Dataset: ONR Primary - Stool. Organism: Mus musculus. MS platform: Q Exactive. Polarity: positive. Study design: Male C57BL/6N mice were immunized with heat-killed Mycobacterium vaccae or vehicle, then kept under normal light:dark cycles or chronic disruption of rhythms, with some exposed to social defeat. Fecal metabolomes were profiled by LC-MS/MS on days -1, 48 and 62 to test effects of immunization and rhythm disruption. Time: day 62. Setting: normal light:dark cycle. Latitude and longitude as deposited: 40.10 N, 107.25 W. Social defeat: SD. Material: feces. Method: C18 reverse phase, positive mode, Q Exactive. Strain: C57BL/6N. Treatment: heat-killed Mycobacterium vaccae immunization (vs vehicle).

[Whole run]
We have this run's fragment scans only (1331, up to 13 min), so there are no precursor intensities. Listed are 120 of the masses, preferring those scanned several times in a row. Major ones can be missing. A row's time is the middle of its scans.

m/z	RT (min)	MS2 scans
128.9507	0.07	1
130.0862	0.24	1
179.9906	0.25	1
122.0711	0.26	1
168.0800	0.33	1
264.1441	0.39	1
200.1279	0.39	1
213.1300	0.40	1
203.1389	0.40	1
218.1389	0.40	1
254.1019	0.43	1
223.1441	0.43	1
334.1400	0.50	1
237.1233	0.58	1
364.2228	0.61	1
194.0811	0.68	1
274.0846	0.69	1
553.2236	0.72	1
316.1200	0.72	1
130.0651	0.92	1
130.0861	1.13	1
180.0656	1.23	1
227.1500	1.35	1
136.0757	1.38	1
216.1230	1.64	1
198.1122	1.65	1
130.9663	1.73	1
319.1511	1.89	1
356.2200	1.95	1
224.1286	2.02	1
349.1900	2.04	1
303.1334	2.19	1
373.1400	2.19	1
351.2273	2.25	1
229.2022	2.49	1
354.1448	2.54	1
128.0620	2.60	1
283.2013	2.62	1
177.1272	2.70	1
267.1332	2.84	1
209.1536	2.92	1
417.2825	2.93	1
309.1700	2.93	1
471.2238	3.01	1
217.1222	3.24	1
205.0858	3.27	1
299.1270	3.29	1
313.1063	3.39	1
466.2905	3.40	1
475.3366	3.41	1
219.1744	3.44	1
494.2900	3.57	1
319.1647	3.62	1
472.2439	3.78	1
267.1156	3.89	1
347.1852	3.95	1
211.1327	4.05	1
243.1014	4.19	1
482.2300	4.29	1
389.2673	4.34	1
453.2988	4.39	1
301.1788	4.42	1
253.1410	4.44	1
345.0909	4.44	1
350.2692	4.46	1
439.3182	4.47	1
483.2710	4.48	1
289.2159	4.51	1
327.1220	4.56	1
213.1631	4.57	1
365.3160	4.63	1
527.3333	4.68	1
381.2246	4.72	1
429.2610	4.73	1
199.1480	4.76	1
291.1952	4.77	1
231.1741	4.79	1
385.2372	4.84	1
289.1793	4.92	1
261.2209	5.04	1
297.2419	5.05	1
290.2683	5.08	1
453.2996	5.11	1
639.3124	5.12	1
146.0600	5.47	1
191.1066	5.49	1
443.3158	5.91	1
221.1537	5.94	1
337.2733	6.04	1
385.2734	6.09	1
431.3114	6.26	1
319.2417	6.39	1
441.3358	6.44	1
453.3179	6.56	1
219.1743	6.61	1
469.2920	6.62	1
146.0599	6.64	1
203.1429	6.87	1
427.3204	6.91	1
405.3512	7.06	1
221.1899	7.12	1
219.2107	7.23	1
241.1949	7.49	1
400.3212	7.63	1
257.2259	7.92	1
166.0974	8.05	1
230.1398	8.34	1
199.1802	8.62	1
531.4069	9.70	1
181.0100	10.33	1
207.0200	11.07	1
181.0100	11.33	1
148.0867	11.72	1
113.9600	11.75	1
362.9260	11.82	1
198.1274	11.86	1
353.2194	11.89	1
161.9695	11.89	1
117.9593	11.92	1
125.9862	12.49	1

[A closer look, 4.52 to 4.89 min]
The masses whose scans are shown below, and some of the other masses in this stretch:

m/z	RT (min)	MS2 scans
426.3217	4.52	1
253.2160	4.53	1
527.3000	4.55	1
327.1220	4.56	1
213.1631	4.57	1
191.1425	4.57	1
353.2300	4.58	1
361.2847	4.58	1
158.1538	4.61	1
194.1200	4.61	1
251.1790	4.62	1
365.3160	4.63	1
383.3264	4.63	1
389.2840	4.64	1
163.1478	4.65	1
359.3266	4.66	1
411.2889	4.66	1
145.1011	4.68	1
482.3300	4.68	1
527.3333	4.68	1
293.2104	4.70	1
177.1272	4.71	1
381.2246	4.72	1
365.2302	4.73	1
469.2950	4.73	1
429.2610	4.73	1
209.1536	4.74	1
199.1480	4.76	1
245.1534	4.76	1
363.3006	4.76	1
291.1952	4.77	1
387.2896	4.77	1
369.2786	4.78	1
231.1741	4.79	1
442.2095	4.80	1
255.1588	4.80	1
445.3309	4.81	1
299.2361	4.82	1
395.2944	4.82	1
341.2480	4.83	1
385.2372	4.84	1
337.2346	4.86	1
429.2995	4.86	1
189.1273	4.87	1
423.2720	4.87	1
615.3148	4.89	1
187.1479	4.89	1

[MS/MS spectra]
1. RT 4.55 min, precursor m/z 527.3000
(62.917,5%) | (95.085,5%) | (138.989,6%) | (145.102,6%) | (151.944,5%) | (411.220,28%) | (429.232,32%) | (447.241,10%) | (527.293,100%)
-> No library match. No confident formula. Low-mass fragments fit 145.102 C11H13+, 95.085 C7H11+.

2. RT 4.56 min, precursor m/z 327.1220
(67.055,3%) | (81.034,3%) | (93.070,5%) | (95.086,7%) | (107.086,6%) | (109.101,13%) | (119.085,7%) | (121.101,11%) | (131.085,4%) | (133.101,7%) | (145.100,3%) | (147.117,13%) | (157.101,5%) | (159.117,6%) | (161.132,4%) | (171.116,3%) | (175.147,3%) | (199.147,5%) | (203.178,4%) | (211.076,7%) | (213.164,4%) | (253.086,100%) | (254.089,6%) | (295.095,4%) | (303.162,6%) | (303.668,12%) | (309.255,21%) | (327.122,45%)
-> Ion C19H19O5+, likely [M+H]+ of C19H18O5; structure open. Confidence 0.77.

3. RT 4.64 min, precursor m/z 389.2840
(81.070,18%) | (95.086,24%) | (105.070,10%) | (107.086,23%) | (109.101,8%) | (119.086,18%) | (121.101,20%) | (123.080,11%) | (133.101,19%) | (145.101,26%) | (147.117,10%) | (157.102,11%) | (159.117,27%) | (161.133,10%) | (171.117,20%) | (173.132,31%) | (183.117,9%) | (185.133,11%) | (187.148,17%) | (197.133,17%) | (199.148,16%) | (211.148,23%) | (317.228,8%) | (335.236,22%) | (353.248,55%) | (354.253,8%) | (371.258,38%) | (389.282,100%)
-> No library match. No confident formula. Low-mass fragments fit 173.132 C13H17+, 159.117 C12H15+, 145.101 C11H13+, 107.086 C8H11+, 95.086 C7H11+.

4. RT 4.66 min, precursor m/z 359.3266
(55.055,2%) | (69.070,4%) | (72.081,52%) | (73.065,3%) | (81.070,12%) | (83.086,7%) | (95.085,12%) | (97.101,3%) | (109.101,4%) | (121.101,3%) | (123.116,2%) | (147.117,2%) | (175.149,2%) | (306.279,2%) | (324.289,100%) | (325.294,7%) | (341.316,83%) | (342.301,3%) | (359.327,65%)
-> Ion C20H43N2O3+, likely [M+H]+ of C20H42N2O3; structure open. Confidence 0.99.
Chance of each structure for C20H42N2O3 [M+H]+: NCCCCNC(=O)CCCCCCCCC(O)CCCCCCO (in silico) 0.09; NCCCCNC(=O)CCCCCCCC(O)CCCCCCCO (in silico) 0.07; not listed 0.84

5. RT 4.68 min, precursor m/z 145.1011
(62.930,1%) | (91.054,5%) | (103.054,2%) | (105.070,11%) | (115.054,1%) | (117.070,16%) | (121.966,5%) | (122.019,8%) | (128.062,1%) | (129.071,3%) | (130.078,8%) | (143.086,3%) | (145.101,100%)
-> Ion formula C11H13+; adduct and structure open. Confidence 1.00.

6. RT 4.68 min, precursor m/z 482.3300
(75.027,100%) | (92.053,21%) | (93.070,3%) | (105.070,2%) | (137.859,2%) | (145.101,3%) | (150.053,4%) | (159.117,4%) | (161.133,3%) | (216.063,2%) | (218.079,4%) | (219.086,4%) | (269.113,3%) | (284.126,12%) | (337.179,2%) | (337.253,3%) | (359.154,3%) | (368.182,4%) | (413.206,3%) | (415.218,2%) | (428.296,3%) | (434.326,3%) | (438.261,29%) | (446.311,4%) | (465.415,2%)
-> [M+H]+ of C27H47NO4S; a weak lead is CSCCNC(=O)CCC(C)C1CCC2C3C(O)C(O)C4CC(O)CCC4(C)C3CCC12C or something close to it. Confidence 0.51. Likely class: Steroids and steroid derivatives.
Chance of each structure for C27H47NO4S [M+H]+: CSCCNC(=O)CCC(C)C1CCC2C3C(O)C(O)C4CC(O)CCC4(C)C3CCC12C 0.41; CSCCNC(=O)CCC(C)C1CCC2C3C(O)CC4CC(O)CCC4(C)C3CC(O)C12C 0.23; not listed 0.36

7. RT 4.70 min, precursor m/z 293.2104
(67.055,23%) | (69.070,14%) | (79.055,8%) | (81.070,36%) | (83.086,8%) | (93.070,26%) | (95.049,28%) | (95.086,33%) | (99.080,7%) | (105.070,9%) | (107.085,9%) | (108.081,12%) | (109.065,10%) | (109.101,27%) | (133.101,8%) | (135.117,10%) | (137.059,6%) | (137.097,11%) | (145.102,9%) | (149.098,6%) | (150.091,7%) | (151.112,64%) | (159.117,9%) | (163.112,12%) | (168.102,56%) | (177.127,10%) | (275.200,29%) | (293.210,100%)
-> Ion formula C18H29O3+; adduct and structure open. Confidence 1.00. Likely class: Fatty Acyls. May be an in-source fragment.

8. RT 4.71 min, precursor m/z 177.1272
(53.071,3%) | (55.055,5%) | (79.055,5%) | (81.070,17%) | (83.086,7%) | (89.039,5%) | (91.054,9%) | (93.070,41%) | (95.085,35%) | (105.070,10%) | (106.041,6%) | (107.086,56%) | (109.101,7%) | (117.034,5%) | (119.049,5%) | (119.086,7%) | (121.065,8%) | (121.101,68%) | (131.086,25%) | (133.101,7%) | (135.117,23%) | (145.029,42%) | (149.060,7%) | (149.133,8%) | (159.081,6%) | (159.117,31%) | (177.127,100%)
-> Ion formula C12H17O+; adduct and structure open. Confidence 1.00.

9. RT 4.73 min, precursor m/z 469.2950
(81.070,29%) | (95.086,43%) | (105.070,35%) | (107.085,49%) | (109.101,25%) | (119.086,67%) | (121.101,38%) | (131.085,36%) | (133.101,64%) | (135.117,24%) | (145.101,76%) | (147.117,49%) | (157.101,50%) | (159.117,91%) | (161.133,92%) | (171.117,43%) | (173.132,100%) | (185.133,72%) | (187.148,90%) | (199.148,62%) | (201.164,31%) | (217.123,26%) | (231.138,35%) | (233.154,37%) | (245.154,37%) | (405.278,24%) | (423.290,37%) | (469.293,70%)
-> Ion formula C29H41O5+; adduct and structure open. Confidence 0.99.

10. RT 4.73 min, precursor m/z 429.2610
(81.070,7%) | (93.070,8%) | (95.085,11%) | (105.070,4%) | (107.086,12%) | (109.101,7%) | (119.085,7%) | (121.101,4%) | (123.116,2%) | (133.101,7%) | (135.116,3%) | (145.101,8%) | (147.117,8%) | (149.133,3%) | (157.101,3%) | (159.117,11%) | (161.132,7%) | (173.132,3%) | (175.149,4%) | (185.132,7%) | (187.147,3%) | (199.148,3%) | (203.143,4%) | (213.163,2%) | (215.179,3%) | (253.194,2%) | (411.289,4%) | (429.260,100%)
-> Ion C24H38NaO5+, likely [M+Na]+ of C24H38O5; structure open. A better scan would help confirm this. Confidence 0.79.
Chance of each structure for C24H38O5 [M+Na]+: 3-Dehydrocholic acid, CC(CCC(=O)O)C1CCC2C3C(O)CC4CC(=O)CCC4(C)C3CC(O)C12C 0.11; Alfaprostol, COC(=O)CCCC=CCC1C(O)CC(O)C1C#CC(O)CCC1CCCCC1 0.09; 3alpha,6beta,7beta-Trihydroxy-5beta-chol-22-en-24-oic Acid, CC(C=CC(=O)O)C1CCC2C3C(O)C(O)C4CC(O)CCC4(C)C3CCC12C 0.04; not listed 0.76

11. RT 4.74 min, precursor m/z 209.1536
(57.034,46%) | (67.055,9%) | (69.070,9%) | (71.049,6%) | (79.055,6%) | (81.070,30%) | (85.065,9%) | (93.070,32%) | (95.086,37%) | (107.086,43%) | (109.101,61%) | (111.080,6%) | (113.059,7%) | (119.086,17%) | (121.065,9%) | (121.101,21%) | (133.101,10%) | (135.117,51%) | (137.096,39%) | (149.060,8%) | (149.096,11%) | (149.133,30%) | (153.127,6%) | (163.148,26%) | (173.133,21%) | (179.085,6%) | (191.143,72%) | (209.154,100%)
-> Ion formula C13H21O2+; adduct and structure open. Confidence 1.00.

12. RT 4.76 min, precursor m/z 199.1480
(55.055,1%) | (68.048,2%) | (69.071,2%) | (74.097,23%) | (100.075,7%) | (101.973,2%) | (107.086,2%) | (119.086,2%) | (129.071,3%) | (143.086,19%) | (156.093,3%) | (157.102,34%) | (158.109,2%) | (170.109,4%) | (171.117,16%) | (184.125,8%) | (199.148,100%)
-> Ion formula C15H19+; adduct and structure open. Confidence 1.00.

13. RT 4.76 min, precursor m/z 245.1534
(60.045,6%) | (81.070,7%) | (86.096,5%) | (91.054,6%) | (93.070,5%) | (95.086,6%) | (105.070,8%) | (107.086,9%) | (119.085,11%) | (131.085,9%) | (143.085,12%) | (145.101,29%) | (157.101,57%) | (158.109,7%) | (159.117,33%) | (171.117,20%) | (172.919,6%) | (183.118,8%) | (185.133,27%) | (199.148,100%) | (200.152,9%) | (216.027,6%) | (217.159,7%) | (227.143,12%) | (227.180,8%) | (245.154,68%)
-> Ion formula C16H21O2+; adduct and structure open. Confidence 0.99.

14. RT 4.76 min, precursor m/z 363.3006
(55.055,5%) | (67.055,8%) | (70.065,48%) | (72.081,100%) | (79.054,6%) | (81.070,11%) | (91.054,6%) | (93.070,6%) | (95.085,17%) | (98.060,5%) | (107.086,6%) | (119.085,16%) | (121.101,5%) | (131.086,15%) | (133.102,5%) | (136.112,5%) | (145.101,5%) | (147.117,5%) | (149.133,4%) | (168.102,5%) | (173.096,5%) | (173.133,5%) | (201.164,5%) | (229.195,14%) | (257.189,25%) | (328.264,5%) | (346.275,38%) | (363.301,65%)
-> Tentative composition C22H39N2O2+. Confidence 0.76.

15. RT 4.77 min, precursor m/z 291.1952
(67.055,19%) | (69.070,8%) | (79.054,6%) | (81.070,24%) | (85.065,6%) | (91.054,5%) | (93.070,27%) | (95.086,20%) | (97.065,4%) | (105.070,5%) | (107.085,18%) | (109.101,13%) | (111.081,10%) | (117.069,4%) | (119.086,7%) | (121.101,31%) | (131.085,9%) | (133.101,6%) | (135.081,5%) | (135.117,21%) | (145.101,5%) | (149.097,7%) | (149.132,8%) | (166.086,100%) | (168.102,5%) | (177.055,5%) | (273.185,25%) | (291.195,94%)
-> Ion formula C18H27O3+; adduct and structure open. Confidence 0.97.

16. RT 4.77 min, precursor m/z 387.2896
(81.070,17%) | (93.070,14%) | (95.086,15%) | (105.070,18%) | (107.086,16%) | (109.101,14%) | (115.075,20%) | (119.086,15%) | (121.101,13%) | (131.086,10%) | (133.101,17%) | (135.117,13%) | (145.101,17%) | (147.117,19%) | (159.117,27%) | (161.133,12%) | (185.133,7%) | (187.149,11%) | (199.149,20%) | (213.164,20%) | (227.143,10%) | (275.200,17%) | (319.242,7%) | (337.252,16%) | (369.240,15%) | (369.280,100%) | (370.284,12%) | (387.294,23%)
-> Ion formula C25H39O3+; adduct and structure open. Confidence 1.00.

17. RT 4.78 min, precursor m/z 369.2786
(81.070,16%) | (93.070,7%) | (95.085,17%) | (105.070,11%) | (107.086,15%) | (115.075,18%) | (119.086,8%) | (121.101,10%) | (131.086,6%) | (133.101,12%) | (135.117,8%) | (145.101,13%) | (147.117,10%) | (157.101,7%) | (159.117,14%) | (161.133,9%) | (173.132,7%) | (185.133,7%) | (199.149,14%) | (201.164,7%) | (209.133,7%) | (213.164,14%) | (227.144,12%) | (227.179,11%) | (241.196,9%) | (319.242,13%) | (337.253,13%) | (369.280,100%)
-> Ion formula C25H37O2+; adduct and structure open. Confidence 1.00.

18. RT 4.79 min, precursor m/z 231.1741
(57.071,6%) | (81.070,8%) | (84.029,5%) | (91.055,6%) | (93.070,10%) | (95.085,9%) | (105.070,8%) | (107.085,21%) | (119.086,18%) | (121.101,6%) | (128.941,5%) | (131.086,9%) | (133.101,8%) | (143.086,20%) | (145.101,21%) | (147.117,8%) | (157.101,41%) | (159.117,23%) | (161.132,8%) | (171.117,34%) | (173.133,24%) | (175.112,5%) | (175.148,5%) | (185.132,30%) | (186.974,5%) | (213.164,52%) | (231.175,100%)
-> Ion formula C16H23O+; adduct and structure open. Confidence 1.00.

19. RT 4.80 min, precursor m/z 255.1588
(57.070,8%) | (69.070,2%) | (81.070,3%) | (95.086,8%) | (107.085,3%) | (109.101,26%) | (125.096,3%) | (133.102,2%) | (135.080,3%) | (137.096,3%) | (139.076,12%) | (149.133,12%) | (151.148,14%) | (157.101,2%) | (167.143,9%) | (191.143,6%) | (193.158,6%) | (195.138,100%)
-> Ion C14H23O4+, likely [M+H]+ of C14H22O4; structure open. Confidence 0.90.

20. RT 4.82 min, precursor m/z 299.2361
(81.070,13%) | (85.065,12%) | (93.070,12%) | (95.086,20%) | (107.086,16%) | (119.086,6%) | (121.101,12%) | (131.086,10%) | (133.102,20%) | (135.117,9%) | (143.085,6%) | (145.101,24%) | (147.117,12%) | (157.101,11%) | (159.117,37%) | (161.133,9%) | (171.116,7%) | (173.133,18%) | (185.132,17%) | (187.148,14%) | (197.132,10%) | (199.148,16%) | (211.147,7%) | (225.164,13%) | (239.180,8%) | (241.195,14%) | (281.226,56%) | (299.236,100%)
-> Ion formula C21H31O+; adduct and structure open. Confidence 1.00. Likely class: Steroids and steroid derivatives.
Chance of each structure: 5beta-pregnan-3,20-dione, CC(=O)C1CCC2C3CCC4CC(=O)CCC4(C)C3CCC12C as [M+H-H2O]+ 0.36; CC1=CCC2=C3CCC4CC(=O)CCC4(C)C3CCC2(C)C1 as [M+H]+ 0.04; C=C=C1CCC2C3CC=C4CC(O)CCC4(C)C3CCC12C as [M+H]+ 0.04; not listed 0.56

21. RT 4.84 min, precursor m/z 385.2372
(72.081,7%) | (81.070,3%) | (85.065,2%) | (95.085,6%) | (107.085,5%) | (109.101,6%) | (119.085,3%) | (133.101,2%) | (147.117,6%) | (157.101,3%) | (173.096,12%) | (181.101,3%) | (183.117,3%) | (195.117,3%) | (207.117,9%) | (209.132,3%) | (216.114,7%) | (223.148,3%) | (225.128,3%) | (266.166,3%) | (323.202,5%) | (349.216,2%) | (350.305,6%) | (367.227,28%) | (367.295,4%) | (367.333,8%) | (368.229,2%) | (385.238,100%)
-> Ion formula C24H33O4+; adduct and structure open. Confidence 0.97.

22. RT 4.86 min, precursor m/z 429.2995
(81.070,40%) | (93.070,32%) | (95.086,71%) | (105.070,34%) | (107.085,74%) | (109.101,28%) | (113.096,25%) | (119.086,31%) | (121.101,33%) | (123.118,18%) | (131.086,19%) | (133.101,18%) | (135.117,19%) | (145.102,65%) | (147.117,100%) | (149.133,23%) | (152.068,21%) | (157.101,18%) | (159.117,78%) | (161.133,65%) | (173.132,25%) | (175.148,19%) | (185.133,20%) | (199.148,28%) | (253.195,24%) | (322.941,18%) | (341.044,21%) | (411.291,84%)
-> Ion formula C27H41O4+; adduct and structure open. Confidence 1.00.

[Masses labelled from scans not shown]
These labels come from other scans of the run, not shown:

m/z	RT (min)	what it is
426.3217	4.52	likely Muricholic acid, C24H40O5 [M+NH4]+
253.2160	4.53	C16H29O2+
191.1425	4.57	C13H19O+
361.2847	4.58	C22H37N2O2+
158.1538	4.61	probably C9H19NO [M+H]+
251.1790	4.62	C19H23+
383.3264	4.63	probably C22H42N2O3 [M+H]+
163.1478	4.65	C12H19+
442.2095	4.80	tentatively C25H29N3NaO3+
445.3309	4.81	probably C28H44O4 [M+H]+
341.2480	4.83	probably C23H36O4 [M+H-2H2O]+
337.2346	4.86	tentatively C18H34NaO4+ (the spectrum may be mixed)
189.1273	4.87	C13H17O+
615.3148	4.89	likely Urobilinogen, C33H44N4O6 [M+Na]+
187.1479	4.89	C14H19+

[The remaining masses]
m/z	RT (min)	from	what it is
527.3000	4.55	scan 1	not assigned
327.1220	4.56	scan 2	probably C19H18O5 [M+H]+
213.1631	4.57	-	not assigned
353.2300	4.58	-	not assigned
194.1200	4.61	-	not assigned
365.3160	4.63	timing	probably [M+H-H2O]+ of the molecule that gives 383.3264 (C22H42N2O3)
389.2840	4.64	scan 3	not assigned
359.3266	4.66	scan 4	probably C20H42N2O3 [M+H]+
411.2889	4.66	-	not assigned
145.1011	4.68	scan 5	C11H13+
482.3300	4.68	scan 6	tentatively CSCCNC(=O)CCC(C)C1CCC2C3C(O)C(O)C4CC(O)CCC4(C)C3CCC12C or an isomer, C27H47NO4S [M+H]+
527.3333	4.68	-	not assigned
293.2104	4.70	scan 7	C18H29O3+
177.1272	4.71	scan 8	C12H17O+
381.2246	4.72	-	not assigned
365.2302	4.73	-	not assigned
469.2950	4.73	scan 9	C29H41O5+
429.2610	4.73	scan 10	probably C24H38O5 [M+Na]+
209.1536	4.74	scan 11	C13H21O2+
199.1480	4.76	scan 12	C15H19+
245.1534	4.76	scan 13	C16H21O2+
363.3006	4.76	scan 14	tentatively C22H39N2O2+
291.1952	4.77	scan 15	C18H27O3+
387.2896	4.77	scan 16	C25H39O3+
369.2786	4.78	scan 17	C25H37O2+
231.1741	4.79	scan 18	C16H23O+
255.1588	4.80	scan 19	probably C14H22O4 [M+H]+
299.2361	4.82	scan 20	C21H31O+
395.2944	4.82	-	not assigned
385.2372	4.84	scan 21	C24H33O4+
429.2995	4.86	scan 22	C27H41O4+
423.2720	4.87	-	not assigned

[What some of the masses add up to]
- At 4.63 min, 2 masses probably come from one molecule, C22H42N2O3: 383.3264 [M+H]+ and 365.3160 [M+H-H2O]+.